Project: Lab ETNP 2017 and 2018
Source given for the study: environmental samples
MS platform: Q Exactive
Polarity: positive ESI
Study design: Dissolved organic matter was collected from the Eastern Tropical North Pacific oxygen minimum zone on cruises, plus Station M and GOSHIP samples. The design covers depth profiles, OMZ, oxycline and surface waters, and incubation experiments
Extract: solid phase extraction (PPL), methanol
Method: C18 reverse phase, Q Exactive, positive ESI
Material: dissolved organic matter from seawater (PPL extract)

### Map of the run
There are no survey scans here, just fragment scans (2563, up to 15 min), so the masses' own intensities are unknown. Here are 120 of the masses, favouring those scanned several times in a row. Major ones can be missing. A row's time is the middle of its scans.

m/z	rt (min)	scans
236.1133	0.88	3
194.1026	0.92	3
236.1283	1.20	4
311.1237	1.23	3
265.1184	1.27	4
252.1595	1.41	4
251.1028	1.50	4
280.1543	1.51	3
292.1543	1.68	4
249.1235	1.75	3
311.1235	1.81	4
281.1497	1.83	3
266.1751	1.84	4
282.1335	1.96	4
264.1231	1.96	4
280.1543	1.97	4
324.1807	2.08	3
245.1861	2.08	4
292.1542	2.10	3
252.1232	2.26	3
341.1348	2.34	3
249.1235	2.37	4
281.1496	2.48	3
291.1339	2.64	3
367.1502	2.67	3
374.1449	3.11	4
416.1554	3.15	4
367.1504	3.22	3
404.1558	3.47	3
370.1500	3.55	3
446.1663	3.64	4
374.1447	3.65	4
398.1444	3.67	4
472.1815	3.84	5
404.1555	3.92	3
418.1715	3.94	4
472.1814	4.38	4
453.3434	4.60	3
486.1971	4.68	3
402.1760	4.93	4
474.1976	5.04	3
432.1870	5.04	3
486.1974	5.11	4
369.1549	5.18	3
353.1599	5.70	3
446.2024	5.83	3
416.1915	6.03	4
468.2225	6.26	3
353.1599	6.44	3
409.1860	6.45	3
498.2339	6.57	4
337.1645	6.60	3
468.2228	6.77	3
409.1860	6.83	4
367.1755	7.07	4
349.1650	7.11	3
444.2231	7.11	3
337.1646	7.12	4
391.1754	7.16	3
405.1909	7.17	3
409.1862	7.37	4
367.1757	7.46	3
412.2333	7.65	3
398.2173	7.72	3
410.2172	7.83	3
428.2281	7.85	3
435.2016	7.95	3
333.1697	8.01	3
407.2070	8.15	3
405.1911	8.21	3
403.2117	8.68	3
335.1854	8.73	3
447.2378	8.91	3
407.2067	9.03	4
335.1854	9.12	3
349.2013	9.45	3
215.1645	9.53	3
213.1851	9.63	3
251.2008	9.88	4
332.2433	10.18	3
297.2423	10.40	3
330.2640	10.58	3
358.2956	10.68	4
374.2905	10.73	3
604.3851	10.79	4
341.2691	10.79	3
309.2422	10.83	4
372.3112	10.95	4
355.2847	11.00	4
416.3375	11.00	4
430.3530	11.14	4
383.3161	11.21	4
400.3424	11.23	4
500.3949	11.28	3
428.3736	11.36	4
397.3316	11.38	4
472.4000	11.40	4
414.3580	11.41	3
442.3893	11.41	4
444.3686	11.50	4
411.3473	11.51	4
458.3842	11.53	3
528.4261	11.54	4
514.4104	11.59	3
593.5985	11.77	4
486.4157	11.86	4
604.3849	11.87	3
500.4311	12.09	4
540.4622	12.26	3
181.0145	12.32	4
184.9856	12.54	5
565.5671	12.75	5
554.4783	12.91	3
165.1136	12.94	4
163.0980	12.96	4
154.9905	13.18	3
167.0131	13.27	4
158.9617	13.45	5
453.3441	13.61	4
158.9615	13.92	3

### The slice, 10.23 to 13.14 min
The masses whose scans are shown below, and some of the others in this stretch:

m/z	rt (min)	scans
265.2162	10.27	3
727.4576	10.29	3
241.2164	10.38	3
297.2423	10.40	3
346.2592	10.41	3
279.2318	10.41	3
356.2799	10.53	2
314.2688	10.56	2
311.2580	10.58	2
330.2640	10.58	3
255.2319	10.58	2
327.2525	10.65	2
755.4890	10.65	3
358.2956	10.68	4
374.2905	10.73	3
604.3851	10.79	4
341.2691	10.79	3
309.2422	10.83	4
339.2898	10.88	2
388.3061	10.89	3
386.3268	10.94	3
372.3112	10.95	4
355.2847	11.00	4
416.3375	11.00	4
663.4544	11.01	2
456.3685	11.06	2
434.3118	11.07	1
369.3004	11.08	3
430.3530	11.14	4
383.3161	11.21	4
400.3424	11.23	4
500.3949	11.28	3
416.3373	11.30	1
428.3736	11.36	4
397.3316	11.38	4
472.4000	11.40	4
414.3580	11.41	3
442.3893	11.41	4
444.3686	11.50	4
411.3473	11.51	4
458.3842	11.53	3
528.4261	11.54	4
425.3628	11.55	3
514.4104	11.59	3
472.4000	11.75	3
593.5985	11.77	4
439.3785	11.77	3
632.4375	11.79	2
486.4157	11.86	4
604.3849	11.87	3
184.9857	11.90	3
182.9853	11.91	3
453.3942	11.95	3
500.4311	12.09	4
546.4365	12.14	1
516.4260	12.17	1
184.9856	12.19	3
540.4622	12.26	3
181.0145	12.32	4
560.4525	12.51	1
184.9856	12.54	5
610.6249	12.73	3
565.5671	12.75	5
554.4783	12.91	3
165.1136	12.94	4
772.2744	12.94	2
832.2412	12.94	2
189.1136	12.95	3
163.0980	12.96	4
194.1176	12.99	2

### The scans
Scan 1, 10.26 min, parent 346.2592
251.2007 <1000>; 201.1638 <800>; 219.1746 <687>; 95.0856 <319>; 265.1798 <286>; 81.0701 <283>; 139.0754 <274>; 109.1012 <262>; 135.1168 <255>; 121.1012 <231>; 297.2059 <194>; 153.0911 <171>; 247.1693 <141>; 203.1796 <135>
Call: Composition C18H36NO5+; not identified further.
Fragment ions:
- 81.0701 C6H9+
- 95.0856 C7H11+
- 109.1012 C8H13+
- 121.1012 C9H13+
- 135.1168 C10H15+
- 139.0754 C8H11O2+
- 153.0911 C9H13O2+
- 201.1638 C15H21+
- 203.1796 C15H23+
- 219.1746 C15H23O+
- 247.1693 C16H23O2+
- 251.2007 C16H27O2+
- 265.1798 C16H25O3+
- 297.2059 C17H29O4+

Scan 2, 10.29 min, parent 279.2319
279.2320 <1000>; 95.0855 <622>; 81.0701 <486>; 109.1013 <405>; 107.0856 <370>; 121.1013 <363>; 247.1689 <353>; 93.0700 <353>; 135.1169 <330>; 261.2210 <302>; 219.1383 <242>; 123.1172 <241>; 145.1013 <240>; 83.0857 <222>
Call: Composition C18H31O2+; not identified further.
Fragment ions:
- 81.0701 C6H9+
- 83.0857 C6H11+
- 93.0700 C7H9+
- 95.0855 C7H11+
- 107.0856 C8H11+
- 109.1013 C8H13+
- 121.1013 C9H13+
- 123.1172 C9H15+
- 135.1169 C10H15+
- 145.1013 C11H13+
- 261.2210 C18H29O+ loss of H2O
- 279.2320 C18H31O2+ (precursor)

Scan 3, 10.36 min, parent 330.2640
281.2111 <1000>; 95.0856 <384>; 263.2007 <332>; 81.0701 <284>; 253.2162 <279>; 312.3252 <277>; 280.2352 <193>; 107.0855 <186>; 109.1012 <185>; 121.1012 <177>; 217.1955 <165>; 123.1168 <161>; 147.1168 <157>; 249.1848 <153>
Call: Ion C18H36NO4+, likely [M+NH4]+ of C18H32O4; structure open.
Fragment ions:
- 81.0701 C6H9+
- 95.0856 C7H11+
- 107.0855 C8H11+
- 109.1012 C8H13+
- 121.1012 C9H13+
- 123.1168 C9H15+
- 147.1168 C11H15+
- 217.1955 C16H25+
- 249.1848 C16H25O2+
- 253.2162 C16H29O2+ loss of C2H7NO2
- 263.2007 C17H27O2+
- 281.2111 C17H29O3+

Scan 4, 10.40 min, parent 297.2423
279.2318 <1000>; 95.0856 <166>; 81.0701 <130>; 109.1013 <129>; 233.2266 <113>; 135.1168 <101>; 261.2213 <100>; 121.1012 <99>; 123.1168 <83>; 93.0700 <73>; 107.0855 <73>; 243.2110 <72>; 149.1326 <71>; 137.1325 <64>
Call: Composition C18H33O3+; not identified further.
Fragment ions:
- 81.0701 C6H9+
- 93.0700 C7H9+
- 95.0856 C7H11+
- 107.0855 C8H11+
- 109.1013 C8H13+
- 121.1012 C9H13+
- 123.1168 C9H15+
- 135.1168 C10H15+
- 137.1325 C10H17+
- 149.1326 C11H17+
- 233.2266 C17H29+ loss of CH2O2 + H2O
- 243.2110 C18H27+ loss of 3 H2O
- 261.2213 C18H29O+ loss of 2 H2O
- 279.2318 C18H31O2+ loss of H2O

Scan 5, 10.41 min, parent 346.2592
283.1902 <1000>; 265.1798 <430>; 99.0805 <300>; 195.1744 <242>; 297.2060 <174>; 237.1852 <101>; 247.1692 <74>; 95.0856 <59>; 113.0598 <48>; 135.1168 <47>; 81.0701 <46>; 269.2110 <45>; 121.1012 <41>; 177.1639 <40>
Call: Ion C18H36NO5+, likely [M+NH4]+ of C18H32O5; structure open.
Fragment ions:
- 81.0701 C6H9+
- 95.0856 C7H11+
- 99.0805 C6H11O+
- 113.0598 C6H9O2+
- 121.1012 C9H13+
- 135.1168 C10H15+
- 177.1639 C13H21+
- 195.1744 C13H23O+
- 237.1852 C15H25O2+
- 247.1692 C16H23O2+
- 265.1798 C16H25O3+
- 269.2110 C16H29O3+ loss of C2H7NO2
- 283.1902 C16H27O4+
- 297.2060 C17H29O4+

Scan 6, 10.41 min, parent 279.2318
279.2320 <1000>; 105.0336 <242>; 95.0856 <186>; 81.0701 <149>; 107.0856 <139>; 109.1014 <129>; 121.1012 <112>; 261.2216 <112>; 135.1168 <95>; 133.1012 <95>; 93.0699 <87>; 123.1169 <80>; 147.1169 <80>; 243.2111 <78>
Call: Composition C18H31O2+; not identified further.
Fragment ions:
- 81.0701 C6H9+
- 93.0699 C7H9+
- 95.0856 C7H11+
- 105.0336 C7H5O+
- 107.0856 C8H11+
- 109.1014 C8H13+
- 121.1012 C9H13+
- 123.1169 C9H15+
- 133.1012 C10H13+
- 135.1168 C10H15+
- 147.1169 C11H15+
- 243.2111 C18H27+ loss of 2 H2O
- 261.2216 C18H29O+ loss of H2O
- 279.2320 C18H31O2+ (precursor)

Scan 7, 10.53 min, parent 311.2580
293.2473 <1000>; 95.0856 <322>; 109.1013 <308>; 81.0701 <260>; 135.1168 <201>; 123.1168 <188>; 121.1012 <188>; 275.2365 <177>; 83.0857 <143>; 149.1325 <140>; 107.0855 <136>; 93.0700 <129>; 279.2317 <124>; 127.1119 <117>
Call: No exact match. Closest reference: FA 20:2 ([M+H]+ 309.2788), shifted by +1.9793 (+O -CH2). That gives C19H34O3 ([M+H]+). Treat the relationship as a lead only.
Fragment ions:
- 81.0701 C6H9+
- 83.0857 C6H11+
- 93.0700 C7H9+
- 95.0856 C7H11+
- 107.0855 C8H11+
- 109.1013 C8H13+
- 121.1012 C9H13+
- 123.1168 C9H15+
- 135.1168 C10H15+
- 149.1325 C11H17+
- 275.2365 C19H31O+ loss of 2 H2O
- 293.2473 C19H33O2+ loss of H2O

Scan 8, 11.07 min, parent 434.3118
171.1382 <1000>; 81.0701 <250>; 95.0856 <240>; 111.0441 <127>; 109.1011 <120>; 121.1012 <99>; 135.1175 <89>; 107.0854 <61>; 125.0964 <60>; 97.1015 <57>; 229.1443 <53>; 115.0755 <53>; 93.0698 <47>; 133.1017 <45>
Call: Tentative composition C22H44NO7+.
Fragment ions:
- 81.0701 C6H9+
- 93.0698 C7H9+
- 95.0856 C7H11+
- 97.1015 C7H13+
- 107.0854 C8H11+
- 109.1011 C8H13+
- 111.0441 C6H7O2+
- 115.0755 C6H11O2+
- 121.1012 C9H13+
- 125.0964 C8H13O+
- 133.1017 C10H13+
- 135.1175 C10H15+
- 171.1382 C10H19O2+
- 229.1443 C12H21O4+
Ranked candidates for C22H40O7 [M+NH4]+:
- Agaric Acid, CCCCCCCCCCCCCCCCC(C(=O)O)C(O)(CC(=O)O)C(=O)O (0.09)
- CCC1OC(=O)C(C)C(O)C(C)C(C)C(C)(O)CC(C)C(=O)C(C)C(O)C1(C)O (0.04)
- none of these (0.87)

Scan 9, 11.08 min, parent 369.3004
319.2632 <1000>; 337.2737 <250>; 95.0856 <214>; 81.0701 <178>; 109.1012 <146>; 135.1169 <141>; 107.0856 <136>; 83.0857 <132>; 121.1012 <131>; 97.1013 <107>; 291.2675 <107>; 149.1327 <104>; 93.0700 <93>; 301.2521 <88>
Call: Ion C22H41O4+, likely [M+H]+ of C22H40O4; structure open.
Fragment ions:
- 81.0701 C6H9+
- 83.0857 C6H11+
- 93.0700 C7H9+
- 95.0856 C7H11+
- 97.1013 C7H13+
- 107.0856 C8H11+
- 109.1012 C8H13+
- 121.1012 C9H13+
- 135.1169 C10H15+
- 149.1327 C11H17+
- 291.2675 C20H35O+ loss of C2H6O3
- 301.2521 C21H33O+
- 319.2632 C21H35O2+
- 337.2737 C21H37O3+ loss of CH4O

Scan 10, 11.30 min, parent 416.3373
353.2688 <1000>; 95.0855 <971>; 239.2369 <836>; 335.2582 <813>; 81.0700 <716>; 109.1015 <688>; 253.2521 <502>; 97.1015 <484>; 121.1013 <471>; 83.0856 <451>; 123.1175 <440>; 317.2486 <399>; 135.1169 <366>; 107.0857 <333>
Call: Ion C23H46NO5+, likely [M+NH4]+ of C23H42O5; structure open.
Fragment ions:
- 81.0700 C6H9+
- 83.0856 C6H11+
- 95.0855 C7H11+
- 97.1015 C7H13+
- 107.0857 C8H11+
- 109.1015 C8H13+
- 121.1013 C9H13+
- 123.1175 C9H15+
- 135.1169 C10H15+
- 239.2369 C16H31O+
- 253.2521 C17H33O+
- 317.2486 C21H33O2+
- 335.2582 C21H35O3+
- 353.2688 C21H37O4+

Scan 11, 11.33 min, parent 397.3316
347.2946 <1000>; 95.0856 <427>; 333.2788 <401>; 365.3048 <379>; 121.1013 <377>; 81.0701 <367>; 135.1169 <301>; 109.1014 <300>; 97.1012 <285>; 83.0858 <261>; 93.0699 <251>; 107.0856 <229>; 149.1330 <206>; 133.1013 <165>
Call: Ion C24H45O4+, likely [M+H]+ of C24H44O4; structure open.
Fragment ions:
- 81.0701 C6H9+
- 83.0858 C6H11+
- 93.0699 C7H9+
- 95.0856 C7H11+
- 97.1012 C7H13+
- 107.0856 C8H11+
- 109.1014 C8H13+
- 121.1013 C9H13+
- 133.1013 C10H13+
- 135.1169 C10H15+
- 149.1330 C11H17+
- 333.2788 C22H37O2+
- 347.2946 C23H39O2+
- 365.3048 C23H41O3+ loss of CH4O

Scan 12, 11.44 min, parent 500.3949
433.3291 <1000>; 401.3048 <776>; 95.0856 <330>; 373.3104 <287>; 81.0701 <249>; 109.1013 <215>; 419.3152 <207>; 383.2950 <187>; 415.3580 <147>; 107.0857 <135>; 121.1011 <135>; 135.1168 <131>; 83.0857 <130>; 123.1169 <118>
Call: Ion C28H54NO6+, likely [M+NH4]+ of C28H50O6; structure open.
Fragment ions:
- 81.0701 C6H9+
- 83.0857 C6H11+
- 95.0856 C7H11+
- 107.0857 C8H11+
- 109.1013 C8H13+
- 121.1011 C9H13+
- 123.1169 C9H15+
- 135.1168 C10H15+
- 373.3104 C25H41O2+
- 383.2950 C26H39O2+
- 401.3048 C26H41O3+
- 419.3152 C26H43O4+

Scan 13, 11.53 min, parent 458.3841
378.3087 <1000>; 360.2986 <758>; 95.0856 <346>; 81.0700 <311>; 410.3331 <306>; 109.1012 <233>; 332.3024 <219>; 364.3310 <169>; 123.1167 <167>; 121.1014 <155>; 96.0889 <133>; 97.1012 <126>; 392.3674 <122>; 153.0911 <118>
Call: Composition C26H52NO5+; not identified further. A better scan would help confirm this. Much of the strong signal is not assigned to this ion.

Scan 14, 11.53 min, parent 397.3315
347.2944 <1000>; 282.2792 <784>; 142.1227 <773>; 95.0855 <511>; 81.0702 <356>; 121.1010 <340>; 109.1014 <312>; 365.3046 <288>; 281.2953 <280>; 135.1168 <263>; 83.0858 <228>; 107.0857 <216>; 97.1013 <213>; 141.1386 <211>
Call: Ion C24H45O4+, likely [M+H]+ of C24H44O4; structure open. A better scan would help confirm this.
Fragment ions:
- 81.0702 C6H9+
- 83.0858 C6H11+
- 95.0855 C7H11+
- 97.1013 C7H13+
- 107.0857 C8H11+
- 109.1014 C8H13+
- 121.1010 C9H13+
- 135.1168 C10H15+
- 347.2944 C23H39O2+
- 365.3046 C23H41O3+ loss of CH4O

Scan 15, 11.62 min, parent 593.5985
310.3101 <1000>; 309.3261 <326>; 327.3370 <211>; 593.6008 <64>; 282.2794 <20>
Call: Likely CCCCCCCCCCCCCCCCCC(=O)NCCNC(=O)CCCCCCCCCCCCCCCCC or a close isomer (C38H76N2O2, [M+H]+).
Fragment ions:
- 309.3261 C20H41N2+
- 310.3101 C20H40NO+
- 327.3370 C20H43N2O+
- 593.6008 C38H77N2O2+ (precursor)

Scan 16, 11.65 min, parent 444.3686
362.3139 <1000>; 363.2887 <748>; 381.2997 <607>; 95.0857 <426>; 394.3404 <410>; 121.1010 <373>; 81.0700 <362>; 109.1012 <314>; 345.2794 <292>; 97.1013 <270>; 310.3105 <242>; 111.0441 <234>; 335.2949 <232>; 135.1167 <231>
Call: Tentative composition C25H50NO5+.
Fragment ions:
- 81.0700 C6H9+
- 95.0857 C7H11+
- 97.1013 C7H13+
- 109.1012 C8H13+
- 111.0441 C6H7O2+
- 121.1010 C9H13+
- 135.1167 C10H15+
- 310.3105 C20H40NO+
- 335.2949 C22H39O2+
- 345.2794 C23H37O2+
- 363.2887 C23H39O3+
- 381.2997 C23H41O4+

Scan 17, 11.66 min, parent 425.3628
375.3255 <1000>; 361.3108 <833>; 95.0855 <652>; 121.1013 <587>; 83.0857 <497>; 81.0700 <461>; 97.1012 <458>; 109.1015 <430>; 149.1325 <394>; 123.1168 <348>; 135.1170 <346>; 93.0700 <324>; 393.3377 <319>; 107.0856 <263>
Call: Tentatively dimethyl tetracos-12-enedioate, COC(=O)CCCCCCCCCCC=CCCCCCCCCCCC(=O)OC or a related isomer (C26H48O4, [M+H]+). Class: Fatty Acyls.
Fragment ions:
- 81.0700 C6H9+
- 83.0857 C6H11+
- 93.0700 C7H9+
- 95.0855 C7H11+
- 97.1012 C7H13+
- 107.0856 C8H11+
- 109.1015 C8H13+
- 121.1013 C9H13+
- 123.1168 C9H15+
- 135.1170 C10H15+
- 149.1325 C11H17+
- 361.3108 C24H41O2+
- 375.3255 C25H43O2+
- 393.3377 C25H45O3+ loss of CH4O
Ranked candidates for C26H48O4 [M+H]+:
- dimethyl tetracos-12-enedioate, COC(=O)CCCCCCCCCCC=CCCCCCCCCCCC(=O)OC (0.35)
- none of these (0.65)

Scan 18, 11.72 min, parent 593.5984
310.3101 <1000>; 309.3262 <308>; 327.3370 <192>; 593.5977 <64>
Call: Likely CCCCCCCCCCCCCCCCCC(=O)NCCNC(=O)CCCCCCCCCCCCCCCCC or a close isomer (C38H76N2O2, [M+H]+).
Fragment ions:
- 309.3262 C20H41N2+
- 310.3101 C20H40NO+
- 327.3370 C20H43N2O+
- 593.5977 C38H77N2O2+ (precursor)

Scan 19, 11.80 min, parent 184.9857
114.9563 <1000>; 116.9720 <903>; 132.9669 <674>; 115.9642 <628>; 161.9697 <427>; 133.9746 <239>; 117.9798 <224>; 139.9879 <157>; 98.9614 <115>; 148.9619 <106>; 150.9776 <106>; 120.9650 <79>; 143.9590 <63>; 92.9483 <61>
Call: Reads as inorganic or metal-containing ion.

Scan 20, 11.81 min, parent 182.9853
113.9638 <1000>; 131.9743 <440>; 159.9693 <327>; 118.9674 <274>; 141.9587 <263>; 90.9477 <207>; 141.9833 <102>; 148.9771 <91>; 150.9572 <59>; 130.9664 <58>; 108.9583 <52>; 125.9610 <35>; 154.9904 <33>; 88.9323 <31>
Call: Probably not a sample metabolite as such: iron adduct ion, FeC5H7N2O2+.

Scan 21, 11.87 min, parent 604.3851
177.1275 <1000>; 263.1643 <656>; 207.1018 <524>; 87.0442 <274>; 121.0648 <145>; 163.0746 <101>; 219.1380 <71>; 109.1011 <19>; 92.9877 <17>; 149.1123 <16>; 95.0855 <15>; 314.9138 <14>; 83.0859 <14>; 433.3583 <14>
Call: [M+NH4]+ of C34H50O8, probably Cc1cc(CCC(=O)OCCOCCOCCOC(=O)CCc2cc(C)c(O)c(C(C)(C)C)c2)cc(C(C)(C)C)c1O.
Fragment ions:
- 87.0442 C4H7O2+
- 121.0648 C8H9O+
- 163.0746 C10H11O2+
- 177.1275 C12H17O+ (*Cc1cc(C)c(O)c(C(C)(C)C)c1)
- 207.1018 C12H15O3+
- 219.1380 C14H19O2+ (*C(=O)CCc1cc(C)c(O)c(C(C)(C)C)c1)
- 263.1643 C16H23O3+ (*CCOC(=O)CCc1cc(C)c(O)c(C(C)(C)C)c1)
Ranked candidates for C34H50O8 [M+NH4]+:
- Cc1cc(CCC(=O)OCCOCCOCCOC(=O)CCc2cc(C)c(O)c(C(C)(C)C)c2)cc(C(C)(C)C)c1O (0.85)
- none of these (0.15)

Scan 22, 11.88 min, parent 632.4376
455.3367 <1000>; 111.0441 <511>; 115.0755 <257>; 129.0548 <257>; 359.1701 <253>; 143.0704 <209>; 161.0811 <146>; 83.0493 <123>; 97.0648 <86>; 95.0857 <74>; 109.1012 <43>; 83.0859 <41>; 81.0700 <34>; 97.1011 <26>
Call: Tentatively CCCCCCCCCCCCCCCC(=O)OCC(COC(=O)CCCCC(=O)OC)OC(=O)CCCCC(=O)OC or a related isomer (C33H58O10, [M+NH4]+).
Fragment ions:
- 83.0493 C5H7O+
- 83.0859 C6H11+
- 95.0857 C7H11+
- 97.0648 C6H9O+
- 109.1012 C8H13+
- 111.0441 C6H7O2+
- 115.0755 C6H11O2+
- 129.0548 C6H9O3+
- 143.0704 C7H11O3+
- 161.0811 C7H13O4+
- 359.1701 C17H27O8+
- 455.3367 C26H47O6+
Ranked candidates for C33H58O10 [M+NH4]+:
- CCCCCCCCCCCCCCCC(=O)OCC(COC(=O)CCCCC(=O)OC)OC(=O)CCCCC(=O)OC (0.13)
- C=C(CCCCCCCCCCCCCC)OOCC(COC(=O)CCCCC(=O)OC)OC(=O)CCCCC(=O)OC (0.07)
- none of these (0.80)

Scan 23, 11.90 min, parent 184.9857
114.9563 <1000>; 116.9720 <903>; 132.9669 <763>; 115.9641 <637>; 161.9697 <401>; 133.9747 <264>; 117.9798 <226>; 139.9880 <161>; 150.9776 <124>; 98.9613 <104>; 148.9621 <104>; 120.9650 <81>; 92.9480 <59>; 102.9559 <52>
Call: Reads as inorganic or metal-containing ion.

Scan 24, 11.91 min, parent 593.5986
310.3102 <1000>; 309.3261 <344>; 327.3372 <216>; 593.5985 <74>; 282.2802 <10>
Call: Likely CCCCCCCCCCCCCCCCCC(=O)NCCNC(=O)CCCCCCCCCCCCCCCCC or a close isomer (C38H76N2O2, [M+H]+).
Fragment ions:
- 309.3261 C20H41N2+
- 310.3102 C20H40NO+
- 327.3372 C20H43N2O+
- 593.5985 C38H77N2O2+ (precursor)

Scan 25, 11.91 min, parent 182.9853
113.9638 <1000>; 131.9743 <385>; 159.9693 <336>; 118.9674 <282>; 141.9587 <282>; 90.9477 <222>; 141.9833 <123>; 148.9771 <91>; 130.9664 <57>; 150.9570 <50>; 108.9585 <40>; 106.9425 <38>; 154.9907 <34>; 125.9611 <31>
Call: Probably not a sample metabolite as such: iron adduct ion, FeC5H7N2O2+.

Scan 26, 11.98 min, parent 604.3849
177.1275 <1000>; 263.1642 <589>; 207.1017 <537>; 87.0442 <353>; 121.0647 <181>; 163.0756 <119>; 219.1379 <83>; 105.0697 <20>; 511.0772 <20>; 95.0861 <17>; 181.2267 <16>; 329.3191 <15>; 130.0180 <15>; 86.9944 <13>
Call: [M+NH4]+ of C34H50O8, probably Cc1cc(CCC(=O)OCCOCCOCCOC(=O)CCc2cc(C)c(O)c(C(C)(C)C)c2)cc(C(C)(C)C)c1O.
Fragment ions:
- 87.0442 C4H7O2+
- 121.0647 C8H9O+
- 163.0756 C10H11O2+
- 177.1275 C12H17O+ (*Cc1cc(C)c(O)c(C(C)(C)C)c1)
- 207.1017 C12H15O3+
- 219.1379 C14H19O2+ (*C(=O)CCc1cc(C)c(O)c(C(C)(C)C)c1)
- 263.1642 C16H23O3+ (*CCOC(=O)CCc1cc(C)c(O)c(C(C)(C)C)c1)
Ranked candidates for C34H50O8 [M+NH4]+:
- Cc1cc(CCC(=O)OCCOCCOCCOC(=O)CCc2cc(C)c(O)c(C(C)(C)C)c2)cc(C(C)(C)C)c1O (0.85)
- none of these (0.15)

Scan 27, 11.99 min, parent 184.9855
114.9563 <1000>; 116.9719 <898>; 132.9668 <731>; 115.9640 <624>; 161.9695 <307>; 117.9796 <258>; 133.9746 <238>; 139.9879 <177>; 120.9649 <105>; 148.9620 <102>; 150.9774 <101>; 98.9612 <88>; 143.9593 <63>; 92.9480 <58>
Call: Reads as inorganic or metal-containing ion.

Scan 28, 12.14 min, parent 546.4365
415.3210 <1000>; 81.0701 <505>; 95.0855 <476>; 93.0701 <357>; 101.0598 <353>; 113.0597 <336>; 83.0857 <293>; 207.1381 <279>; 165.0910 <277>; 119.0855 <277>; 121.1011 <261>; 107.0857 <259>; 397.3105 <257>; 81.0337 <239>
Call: Ion C30H60NO7+, likely [M+NH4]+ of C30H56O7; structure open. A better scan would help confirm this.
Fragment ions:
- 81.0337 C5H5O+
- 81.0701 C6H9+
- 83.0857 C6H11+
- 93.0701 C7H9+
- 95.0855 C7H11+
- 101.0598 C5H9O2+
- 107.0857 C8H11+
- 113.0597 C6H9O2+
- 119.0855 C9H11+
- 121.1011 C9H13+
- 165.0910 C10H13O2+
- 207.1381 C13H19O2+
- 415.3210 C27H43O3+

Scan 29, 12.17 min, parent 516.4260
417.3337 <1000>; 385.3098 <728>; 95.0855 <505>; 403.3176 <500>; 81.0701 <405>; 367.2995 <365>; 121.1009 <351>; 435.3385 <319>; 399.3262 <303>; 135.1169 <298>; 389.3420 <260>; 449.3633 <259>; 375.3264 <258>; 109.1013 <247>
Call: Ion C29H58NO6+, likely [M+NH4]+ of C29H54O6; structure open. A better scan would help confirm this.
Fragment ions:
- 81.0701 C6H9+
- 95.0855 C7H11+
- 109.1013 C8H13+
- 121.1009 C9H13+
- 135.1169 C10H15+
- 385.3098 C26H41O2+
- 389.3420 C26H45O2+
- 399.3262 C27H43O2+
- 449.3633 C28H49O4+

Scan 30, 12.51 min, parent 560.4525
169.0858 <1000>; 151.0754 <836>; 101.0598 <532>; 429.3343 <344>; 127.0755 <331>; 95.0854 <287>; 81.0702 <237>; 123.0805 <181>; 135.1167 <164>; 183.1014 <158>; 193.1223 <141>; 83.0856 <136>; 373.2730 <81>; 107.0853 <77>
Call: Tentative formulas, best first: C31H62NO7+ 0.79. Assuming C31H62NO7+: assigned ions: 193.1223 C12H17O2+, 183.1014 C10H15O3+, 169.0858 C9H13O3+, 151.0754 C9H11O2+, 135.1167 C10H15+, 127.0755 C7H11O2+, 123.0805 C8H11O+, 107.0853 C8H11+, 101.0598 C5H9O2+, 95.0854 C7H11+, 83.0856 C6H11+, 81.0702 C6H9+.

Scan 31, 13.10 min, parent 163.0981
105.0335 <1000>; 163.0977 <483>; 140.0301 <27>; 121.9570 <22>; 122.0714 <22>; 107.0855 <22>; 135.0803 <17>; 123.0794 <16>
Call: Tentative composition C8H11N4+.

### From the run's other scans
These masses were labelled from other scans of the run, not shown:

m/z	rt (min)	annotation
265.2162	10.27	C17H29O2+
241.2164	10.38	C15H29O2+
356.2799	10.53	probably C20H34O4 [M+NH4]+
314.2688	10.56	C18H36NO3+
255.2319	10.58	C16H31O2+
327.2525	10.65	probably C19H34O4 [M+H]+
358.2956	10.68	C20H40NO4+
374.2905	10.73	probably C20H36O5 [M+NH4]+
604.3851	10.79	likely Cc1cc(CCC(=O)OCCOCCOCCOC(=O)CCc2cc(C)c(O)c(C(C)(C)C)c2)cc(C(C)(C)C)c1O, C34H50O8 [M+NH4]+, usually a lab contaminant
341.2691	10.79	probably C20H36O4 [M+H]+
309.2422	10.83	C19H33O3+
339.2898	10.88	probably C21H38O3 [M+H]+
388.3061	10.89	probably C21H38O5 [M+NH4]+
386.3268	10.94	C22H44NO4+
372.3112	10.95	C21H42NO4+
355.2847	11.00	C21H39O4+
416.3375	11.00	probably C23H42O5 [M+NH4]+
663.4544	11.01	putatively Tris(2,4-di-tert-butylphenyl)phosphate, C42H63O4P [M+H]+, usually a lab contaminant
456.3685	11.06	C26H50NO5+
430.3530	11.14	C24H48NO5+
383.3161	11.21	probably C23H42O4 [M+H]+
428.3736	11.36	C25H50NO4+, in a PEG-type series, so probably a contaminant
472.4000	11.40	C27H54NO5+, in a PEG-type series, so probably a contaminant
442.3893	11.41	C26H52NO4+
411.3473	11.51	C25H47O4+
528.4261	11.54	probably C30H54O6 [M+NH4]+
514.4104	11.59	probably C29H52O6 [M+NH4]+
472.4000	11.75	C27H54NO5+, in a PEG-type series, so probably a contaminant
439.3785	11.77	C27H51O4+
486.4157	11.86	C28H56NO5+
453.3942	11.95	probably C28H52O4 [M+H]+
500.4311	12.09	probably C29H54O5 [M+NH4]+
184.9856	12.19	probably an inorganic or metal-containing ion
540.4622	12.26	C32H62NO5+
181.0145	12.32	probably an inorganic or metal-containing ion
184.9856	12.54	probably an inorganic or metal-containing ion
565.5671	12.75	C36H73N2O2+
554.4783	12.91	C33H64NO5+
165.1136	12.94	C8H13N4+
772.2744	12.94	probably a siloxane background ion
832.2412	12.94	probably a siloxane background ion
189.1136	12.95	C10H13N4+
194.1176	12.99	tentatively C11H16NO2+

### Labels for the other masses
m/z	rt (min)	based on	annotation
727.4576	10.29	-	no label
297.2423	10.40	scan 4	C18H33O3+
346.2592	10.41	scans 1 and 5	probably C18H32O5 [M+NH4]+
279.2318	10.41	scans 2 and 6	C18H31O2+
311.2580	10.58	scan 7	probably C19H34O3 [M+H]+
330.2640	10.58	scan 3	probably C18H32O4 [M+NH4]+
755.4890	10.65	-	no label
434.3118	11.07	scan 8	tentatively C22H44NO7+
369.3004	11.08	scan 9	probably C22H40O4 [M+H]+
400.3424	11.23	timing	probably [M+NH4]+ of the molecule that gives 383.3161 (C23H42O4)
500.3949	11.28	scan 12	probably C28H50O6 [M+NH4]+
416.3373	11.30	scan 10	probably C23H42O5 [M+NH4]+
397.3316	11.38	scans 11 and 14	probably C24H44O4 [M+H]+
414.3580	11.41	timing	probably [M+NH4]+ of the molecule that gives 397.3316 (C24H44O4)
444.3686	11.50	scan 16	tentatively C25H50NO5+
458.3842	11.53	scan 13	probably C26H52NO5+ (the spectrum may be mixed)
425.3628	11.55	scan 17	tentatively dimethyl tetracos-12-enedioate or an isomer, C26H48O4 [M+H]+
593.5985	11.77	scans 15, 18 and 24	likely CCCCCCCCCCCCCCCCCC(=O)NCCNC(=O)CCCCCCCCCCCCCCCCC or an isomer, C38H76N2O2 [M+H]+, usually a lab contaminant
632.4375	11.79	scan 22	tentatively CCCCCCCCCCCCCCCC(=O)OCC(COC(=O)CCCCC(=O)OC)OC(=O)CCCCC(=O)OC or an isomer, C33H58O10 [M+NH4]+
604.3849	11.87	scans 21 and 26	likely Cc1cc(CCC(=O)OCCOCCOCCOC(=O)CCc2cc(C)c(O)c(C(C)(C)C)c2)cc(C(C)(C)C)c1O, C34H50O8 [M+NH4]+, usually a lab contaminant
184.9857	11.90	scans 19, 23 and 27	probably an inorganic or metal-containing ion
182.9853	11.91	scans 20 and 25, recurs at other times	probably an iron adduct ion (perhaps background, or a peak's tail)
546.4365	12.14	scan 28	probably C30H56O7 [M+NH4]+
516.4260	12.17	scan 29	probably C29H54O6 [M+NH4]+, in a PEG-type series, so probably a contaminant
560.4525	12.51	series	likely a PEG-type polymer or detergent, in a series 44.026 Da apart in neutral mass
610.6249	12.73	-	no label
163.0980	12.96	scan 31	tentatively C8H11N4+

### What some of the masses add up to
- At 11.21 min, 2 masses probably come from one molecule, C23H42O4: 383.3161 [M+H]+ and 400.3424 [M+NH4]+.
- At 11.38 min, 2 masses probably come from one molecule, C24H44O4: 397.3316 [M+H]+ and 414.3580 [M+NH4]+.